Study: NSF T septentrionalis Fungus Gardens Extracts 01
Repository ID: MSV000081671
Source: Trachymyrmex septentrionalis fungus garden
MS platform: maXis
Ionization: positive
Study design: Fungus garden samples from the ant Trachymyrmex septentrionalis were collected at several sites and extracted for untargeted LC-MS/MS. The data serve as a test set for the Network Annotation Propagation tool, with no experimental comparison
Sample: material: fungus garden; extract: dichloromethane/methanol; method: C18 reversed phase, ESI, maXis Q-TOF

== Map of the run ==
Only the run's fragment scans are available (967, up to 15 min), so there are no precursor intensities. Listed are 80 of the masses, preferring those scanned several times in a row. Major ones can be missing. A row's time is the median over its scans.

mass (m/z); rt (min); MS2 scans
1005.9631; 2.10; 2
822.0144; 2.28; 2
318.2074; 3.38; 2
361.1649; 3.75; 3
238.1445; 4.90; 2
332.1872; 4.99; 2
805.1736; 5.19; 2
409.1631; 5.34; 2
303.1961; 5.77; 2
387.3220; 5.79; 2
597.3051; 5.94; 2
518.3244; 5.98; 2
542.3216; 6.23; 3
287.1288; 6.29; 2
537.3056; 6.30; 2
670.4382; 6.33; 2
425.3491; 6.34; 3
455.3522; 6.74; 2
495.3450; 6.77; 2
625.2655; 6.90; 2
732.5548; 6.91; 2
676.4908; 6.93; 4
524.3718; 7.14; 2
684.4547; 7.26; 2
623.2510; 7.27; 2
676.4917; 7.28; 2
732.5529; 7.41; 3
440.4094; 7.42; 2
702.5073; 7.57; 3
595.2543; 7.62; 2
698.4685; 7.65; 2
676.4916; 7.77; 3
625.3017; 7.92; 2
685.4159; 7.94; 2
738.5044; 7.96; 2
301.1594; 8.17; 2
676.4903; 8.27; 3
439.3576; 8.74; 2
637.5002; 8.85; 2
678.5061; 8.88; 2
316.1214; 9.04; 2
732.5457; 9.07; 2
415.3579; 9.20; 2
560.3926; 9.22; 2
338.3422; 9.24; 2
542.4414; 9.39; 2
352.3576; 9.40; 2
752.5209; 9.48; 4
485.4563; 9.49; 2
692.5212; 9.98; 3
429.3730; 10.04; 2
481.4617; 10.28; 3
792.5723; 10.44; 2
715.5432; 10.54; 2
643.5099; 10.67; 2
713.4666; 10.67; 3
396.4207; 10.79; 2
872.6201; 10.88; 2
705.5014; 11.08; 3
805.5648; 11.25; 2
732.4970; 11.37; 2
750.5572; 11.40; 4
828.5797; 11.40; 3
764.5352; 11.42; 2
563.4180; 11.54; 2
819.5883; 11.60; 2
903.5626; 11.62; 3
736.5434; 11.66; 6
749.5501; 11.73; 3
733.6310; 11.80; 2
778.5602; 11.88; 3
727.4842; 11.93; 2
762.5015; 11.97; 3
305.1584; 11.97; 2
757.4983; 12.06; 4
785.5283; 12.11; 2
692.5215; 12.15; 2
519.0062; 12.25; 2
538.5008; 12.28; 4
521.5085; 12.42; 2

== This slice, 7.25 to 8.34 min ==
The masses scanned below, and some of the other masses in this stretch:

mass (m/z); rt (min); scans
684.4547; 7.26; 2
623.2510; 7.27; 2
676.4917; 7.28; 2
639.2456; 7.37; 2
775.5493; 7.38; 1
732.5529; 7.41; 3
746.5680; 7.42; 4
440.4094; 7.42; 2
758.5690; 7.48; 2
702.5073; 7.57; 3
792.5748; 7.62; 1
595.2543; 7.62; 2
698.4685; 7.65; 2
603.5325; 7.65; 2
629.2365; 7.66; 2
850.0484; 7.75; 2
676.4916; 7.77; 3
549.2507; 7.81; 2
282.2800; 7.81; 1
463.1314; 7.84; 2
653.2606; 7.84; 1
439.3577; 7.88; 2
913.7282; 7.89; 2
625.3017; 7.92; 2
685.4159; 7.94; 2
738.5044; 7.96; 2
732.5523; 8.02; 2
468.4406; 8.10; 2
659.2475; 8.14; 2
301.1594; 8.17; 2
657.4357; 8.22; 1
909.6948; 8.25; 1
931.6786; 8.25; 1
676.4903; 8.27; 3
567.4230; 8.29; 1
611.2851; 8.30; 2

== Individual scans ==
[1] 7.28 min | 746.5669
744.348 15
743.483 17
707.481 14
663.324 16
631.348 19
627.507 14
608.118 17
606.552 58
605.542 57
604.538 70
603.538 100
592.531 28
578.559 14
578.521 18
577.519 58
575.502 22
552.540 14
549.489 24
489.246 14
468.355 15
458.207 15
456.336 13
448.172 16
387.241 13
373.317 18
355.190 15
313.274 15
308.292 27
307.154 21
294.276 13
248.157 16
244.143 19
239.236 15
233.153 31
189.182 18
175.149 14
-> Tentative composition C41H81NO8P+.

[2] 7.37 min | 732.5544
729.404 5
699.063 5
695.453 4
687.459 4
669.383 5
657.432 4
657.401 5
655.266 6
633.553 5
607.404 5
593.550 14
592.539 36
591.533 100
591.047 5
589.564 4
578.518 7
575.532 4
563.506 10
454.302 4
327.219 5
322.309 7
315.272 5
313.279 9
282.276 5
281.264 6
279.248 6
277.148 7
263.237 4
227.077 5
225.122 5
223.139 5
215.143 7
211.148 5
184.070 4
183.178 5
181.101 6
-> PE 35:1, C40H78NO8P, [M+H]+; phosphatidylethanolamine by its class-specific fragments.
Peaks:
  181.101 C14H13+
  211.148 C16H19+
  215.143 C15H19O+
  322.309 C21H40NO+
  591.533 C38H71O4+
  593.550 C38H73O4+

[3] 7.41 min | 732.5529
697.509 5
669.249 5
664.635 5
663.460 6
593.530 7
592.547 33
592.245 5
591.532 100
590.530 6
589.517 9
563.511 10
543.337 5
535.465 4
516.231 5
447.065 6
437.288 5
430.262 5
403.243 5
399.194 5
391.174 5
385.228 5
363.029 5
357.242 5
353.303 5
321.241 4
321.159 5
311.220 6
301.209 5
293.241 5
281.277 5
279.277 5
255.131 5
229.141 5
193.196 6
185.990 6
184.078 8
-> The ion is C40H79NO8P+. Class: Glycerophospholipids.
Peaks:
  193.196 C14H25+
  311.220 C18H31O4+
  321.241 C20H33O3+
  353.303 C22H41O3+
  357.242 C23H33O3+
  589.517 C38H69O4+
  591.532 C38H71O4+

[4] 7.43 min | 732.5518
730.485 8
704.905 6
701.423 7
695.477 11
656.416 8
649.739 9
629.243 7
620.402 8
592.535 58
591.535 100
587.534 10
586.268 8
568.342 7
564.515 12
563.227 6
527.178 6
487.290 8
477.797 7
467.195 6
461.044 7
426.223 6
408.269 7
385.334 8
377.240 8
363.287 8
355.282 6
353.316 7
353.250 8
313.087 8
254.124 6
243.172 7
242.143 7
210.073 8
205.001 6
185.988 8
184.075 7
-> The ion is C40H79NO8P+.
Peaks:
  184.075 C12H10NO+
  426.223 C18H37NO8P+
  564.515 C39H66NO+
  591.535 C38H71O4+

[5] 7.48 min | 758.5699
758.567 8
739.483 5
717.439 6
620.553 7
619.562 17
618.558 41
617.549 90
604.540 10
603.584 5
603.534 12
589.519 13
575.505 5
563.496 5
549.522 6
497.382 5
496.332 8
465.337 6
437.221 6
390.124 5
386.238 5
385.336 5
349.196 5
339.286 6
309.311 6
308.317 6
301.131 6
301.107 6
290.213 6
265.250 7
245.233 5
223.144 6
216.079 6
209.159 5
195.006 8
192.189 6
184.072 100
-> The ion is C42H81NO8P+.
Peaks:
  184.072 C5H15NO4P+
  195.006 C5H8O6P+
  216.079 C9H15NO3P+
  301.107 C17H17O5+
  549.522 C36H69O3+
  575.505 C37H67O4+
  589.519 C38H69O4+
  603.534 C39H71O4+
  604.540 C35H75NO4P+
  617.549 C40H73O4+
  618.558 C36H77NO4P+
  758.567 C42H81NO8P+ precursor

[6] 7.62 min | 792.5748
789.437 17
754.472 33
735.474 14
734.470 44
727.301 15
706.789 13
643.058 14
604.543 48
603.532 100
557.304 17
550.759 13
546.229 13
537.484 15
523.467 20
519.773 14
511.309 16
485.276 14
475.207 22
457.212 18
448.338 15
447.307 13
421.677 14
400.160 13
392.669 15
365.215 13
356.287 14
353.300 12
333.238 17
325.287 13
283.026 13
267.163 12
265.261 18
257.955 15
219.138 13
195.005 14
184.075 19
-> Tentative composition C42H83NO10P+.

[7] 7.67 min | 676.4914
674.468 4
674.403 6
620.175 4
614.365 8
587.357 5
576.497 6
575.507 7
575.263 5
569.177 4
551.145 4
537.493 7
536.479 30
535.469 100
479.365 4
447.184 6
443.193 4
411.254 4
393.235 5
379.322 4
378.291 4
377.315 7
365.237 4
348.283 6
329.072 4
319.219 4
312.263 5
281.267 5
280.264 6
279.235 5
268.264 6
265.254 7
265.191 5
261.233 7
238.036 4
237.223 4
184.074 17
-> The ion is C36H71NO8P+.
Peaks:
  184.074 C5H15NO4P+
  265.191 C13H30O3P+
  268.264 C17H34NO+
  280.264 C18H34NO+
  535.469 C34H63O4+
  536.479 C30H67NO4P+
  576.497 C36H66NO4+

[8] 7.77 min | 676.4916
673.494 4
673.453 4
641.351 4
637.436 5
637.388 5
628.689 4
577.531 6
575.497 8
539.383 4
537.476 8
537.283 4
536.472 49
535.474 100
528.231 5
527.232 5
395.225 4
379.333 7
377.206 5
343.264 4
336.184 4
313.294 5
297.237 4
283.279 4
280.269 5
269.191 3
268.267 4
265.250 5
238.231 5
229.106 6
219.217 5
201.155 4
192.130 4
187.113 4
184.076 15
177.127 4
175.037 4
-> The ion is C36H71NO8P+.
Peaks:
  175.037 C3H12O6P+
  184.076 C12H10NO+
  379.333 C21H48O3P+
  535.474 C34H63O4+

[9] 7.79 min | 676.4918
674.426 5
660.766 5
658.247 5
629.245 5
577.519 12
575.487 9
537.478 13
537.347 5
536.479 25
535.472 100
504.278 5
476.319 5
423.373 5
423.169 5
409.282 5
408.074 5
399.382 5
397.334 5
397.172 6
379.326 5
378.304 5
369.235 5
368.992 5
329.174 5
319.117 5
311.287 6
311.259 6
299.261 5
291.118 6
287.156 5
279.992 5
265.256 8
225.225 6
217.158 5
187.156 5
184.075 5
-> phosphatidylethanolamine; PE 31:1; C36H70NO8P; [M+H]+.
Peaks:
  217.158 C15H21O+
  311.259 C19H35O3+
  329.174 C20H25O4+
  399.382 C25H51O3+
  535.472 C34H63O4+
  536.479 C30H67NO4P+

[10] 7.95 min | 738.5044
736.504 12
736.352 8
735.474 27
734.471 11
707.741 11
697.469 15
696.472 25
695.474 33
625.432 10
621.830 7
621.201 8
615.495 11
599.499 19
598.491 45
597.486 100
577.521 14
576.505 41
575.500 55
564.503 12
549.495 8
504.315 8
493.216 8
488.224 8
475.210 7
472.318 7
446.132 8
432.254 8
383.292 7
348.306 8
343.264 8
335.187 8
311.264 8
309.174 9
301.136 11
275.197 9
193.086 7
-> Level 3: PE 36:5 | C41H72NO8P | [M+H]+.
Peaks:
  193.086 C11H13O3+
  343.264 C23H35O2+
  383.292 C19H44O5P+
  472.318 C25H47NO5P+
  575.500 C37H67O4+
  577.521 C40H67NO+•
  597.486 C39H65O4+
  615.495 C39H67O5+
  696.472 C39H69O8P+•
  697.469 C38H68NO8P+•

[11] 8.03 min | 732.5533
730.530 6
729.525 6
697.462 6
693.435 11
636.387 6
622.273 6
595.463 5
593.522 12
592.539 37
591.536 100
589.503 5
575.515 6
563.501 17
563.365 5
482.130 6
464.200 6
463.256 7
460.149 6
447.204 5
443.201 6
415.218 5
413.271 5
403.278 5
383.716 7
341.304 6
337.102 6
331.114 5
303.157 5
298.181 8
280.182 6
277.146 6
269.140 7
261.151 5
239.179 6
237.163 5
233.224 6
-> phosphatidylethanolamine; PE 35:1; C40H78NO8P; [M+H]+.
Peaks:
  237.163 C18H21+
  239.179 C18H23+
  298.181 C19H24NO2+
  303.157 C11H28O7P+
  341.304 C21H41O3+
  563.501 C36H67O4+
  575.515 C34H72O4P+
  591.536 C38H71O4+

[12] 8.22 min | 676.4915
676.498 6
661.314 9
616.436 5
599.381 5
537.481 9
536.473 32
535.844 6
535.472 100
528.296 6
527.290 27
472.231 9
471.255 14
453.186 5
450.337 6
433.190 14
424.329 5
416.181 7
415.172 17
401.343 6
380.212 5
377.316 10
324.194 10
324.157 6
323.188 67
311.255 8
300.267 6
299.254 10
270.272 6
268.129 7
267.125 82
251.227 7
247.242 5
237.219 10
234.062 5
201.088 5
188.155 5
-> Fragments are those of a phosphatidylethanolamine. Mass fits PE 31:1, C36H70NO8P, as [M+H]+.
Peaks:
  201.088 C6H18O5P+
  247.242 C18H31+
  267.125 C17H17NO2+•
  323.188 C21H25NO2+•
  324.157 C13H27NO6P+
  377.316 C21H46O3P+
  535.472 C34H63O4+
  676.498 C36H71NO8P+ precursor

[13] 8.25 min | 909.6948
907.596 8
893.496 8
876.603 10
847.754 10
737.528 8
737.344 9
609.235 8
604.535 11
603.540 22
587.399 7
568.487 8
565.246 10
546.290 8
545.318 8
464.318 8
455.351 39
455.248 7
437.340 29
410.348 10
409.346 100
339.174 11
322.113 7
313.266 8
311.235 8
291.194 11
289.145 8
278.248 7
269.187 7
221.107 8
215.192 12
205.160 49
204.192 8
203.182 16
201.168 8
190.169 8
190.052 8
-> Tentative composition C60H93O6+.
Peaks:
  339.174 C25H23O+
  409.346 C29H45O+
  437.340 C30H45O2+
  455.351 C30H47O3+

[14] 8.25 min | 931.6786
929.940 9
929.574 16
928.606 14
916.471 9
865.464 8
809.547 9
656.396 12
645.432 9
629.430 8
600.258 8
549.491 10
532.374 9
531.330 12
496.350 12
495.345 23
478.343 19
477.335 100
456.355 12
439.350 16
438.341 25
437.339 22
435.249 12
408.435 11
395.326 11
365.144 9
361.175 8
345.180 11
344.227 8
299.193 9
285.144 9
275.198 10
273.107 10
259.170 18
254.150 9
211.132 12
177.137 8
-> The ion is C60H92NaO6+. This ion alone may not settle the call.
Peaks:
  211.132 C12H19O3+
  259.170 C17H23O2+
  275.198 C16H28NaO2+
  361.175 C22H26NaO3+
  435.249 C26H36NaO4+
  437.339 C28H46NaO2+
  456.355 C28H49NaO3+•
  496.350 C30H49NaO4+•
  629.430 C43H58NaO2+

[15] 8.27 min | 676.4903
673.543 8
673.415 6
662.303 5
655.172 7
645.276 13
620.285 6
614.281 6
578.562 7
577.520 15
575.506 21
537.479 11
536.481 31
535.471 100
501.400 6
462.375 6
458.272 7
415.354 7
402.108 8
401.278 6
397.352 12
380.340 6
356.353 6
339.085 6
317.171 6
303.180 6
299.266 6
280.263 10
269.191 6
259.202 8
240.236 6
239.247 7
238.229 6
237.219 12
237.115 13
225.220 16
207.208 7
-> Lipid: PE 31:1 (C36H70NO8P, [M+H]+).
Peaks:
  225.220 C15H29O+
  237.115 C16H15NO+•
  269.191 C19H25O+
  280.263 C18H34NO+
  317.171 C12H30O7P+
  356.353 C22H46NO2+
  535.471 C34H63O4+
  536.481 C30H67NO4P+

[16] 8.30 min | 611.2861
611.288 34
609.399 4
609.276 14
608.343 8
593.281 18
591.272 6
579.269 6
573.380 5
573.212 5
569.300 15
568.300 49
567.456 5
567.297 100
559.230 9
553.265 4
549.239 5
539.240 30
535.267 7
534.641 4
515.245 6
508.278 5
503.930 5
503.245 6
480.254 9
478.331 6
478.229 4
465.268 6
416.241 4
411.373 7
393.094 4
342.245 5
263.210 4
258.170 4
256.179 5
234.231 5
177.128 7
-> The ion is C35H39N4O6+.
Ranked candidates for C35H38N4O6 [M+H]+:
  CCC1c2cc3[nH]c4c(c3C)C(=O)C(C(=O)O)c4c3nc(cc4[nH]c(cc(n2)C1C)c(C(C)=O)c4C)C(C)C3CCC(=O)OC: 0.29
  none of these: 0.71
Peaks:
  256.179 C16H22N3+
  258.170 C13H24NO4+
  478.229 C34H28N3+
  480.254 C32H34NO3+
  503.245 C32H31N4O2+
  515.245 C33H31N4O2+
  539.240 C32H33N3O5+•
  549.239 C34H33N2O5+ loss of CH6N2O
  567.297 C34H39N4O4+ loss of CO2
  611.288 C35H39N4O6+ precursor

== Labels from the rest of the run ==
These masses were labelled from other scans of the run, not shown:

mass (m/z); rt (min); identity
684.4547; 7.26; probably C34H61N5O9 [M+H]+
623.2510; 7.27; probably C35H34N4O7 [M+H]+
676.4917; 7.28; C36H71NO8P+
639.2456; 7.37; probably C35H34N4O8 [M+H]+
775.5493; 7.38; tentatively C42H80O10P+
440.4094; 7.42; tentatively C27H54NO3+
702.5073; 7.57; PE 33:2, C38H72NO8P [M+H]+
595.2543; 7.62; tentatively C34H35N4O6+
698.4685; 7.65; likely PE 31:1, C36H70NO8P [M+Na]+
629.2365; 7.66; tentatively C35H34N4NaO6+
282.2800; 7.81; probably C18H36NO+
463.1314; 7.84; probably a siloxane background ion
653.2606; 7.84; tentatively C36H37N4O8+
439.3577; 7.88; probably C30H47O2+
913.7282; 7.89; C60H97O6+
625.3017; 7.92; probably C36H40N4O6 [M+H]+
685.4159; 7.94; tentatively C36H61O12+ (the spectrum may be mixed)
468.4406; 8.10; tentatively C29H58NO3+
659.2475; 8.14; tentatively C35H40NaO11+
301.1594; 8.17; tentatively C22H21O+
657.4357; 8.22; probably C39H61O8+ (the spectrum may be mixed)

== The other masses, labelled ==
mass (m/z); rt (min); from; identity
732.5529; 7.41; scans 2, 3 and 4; PE 35:1, C40H78NO8P [M+H]+
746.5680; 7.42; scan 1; tentatively C41H81NO8P+
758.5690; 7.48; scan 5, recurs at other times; C42H81NO8P+ (perhaps background, or a peak's tail)
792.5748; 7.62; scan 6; tentatively C42H83NO10P+
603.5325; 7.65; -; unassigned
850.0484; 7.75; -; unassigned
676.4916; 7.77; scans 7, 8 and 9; PE 31:1, C36H70NO8P [M+H]+
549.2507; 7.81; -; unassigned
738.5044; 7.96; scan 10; PE 36:5, C41H72NO8P [M+H]+
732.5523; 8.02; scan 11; PE 35:1, C40H78NO8P [M+H]+
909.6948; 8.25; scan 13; tentatively C60H93O6+
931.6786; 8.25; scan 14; probably C60H92NaO6+
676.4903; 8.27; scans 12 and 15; PE 31:1, C36H70NO8P [M+H]+
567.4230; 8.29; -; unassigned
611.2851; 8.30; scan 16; C35H39N4O6+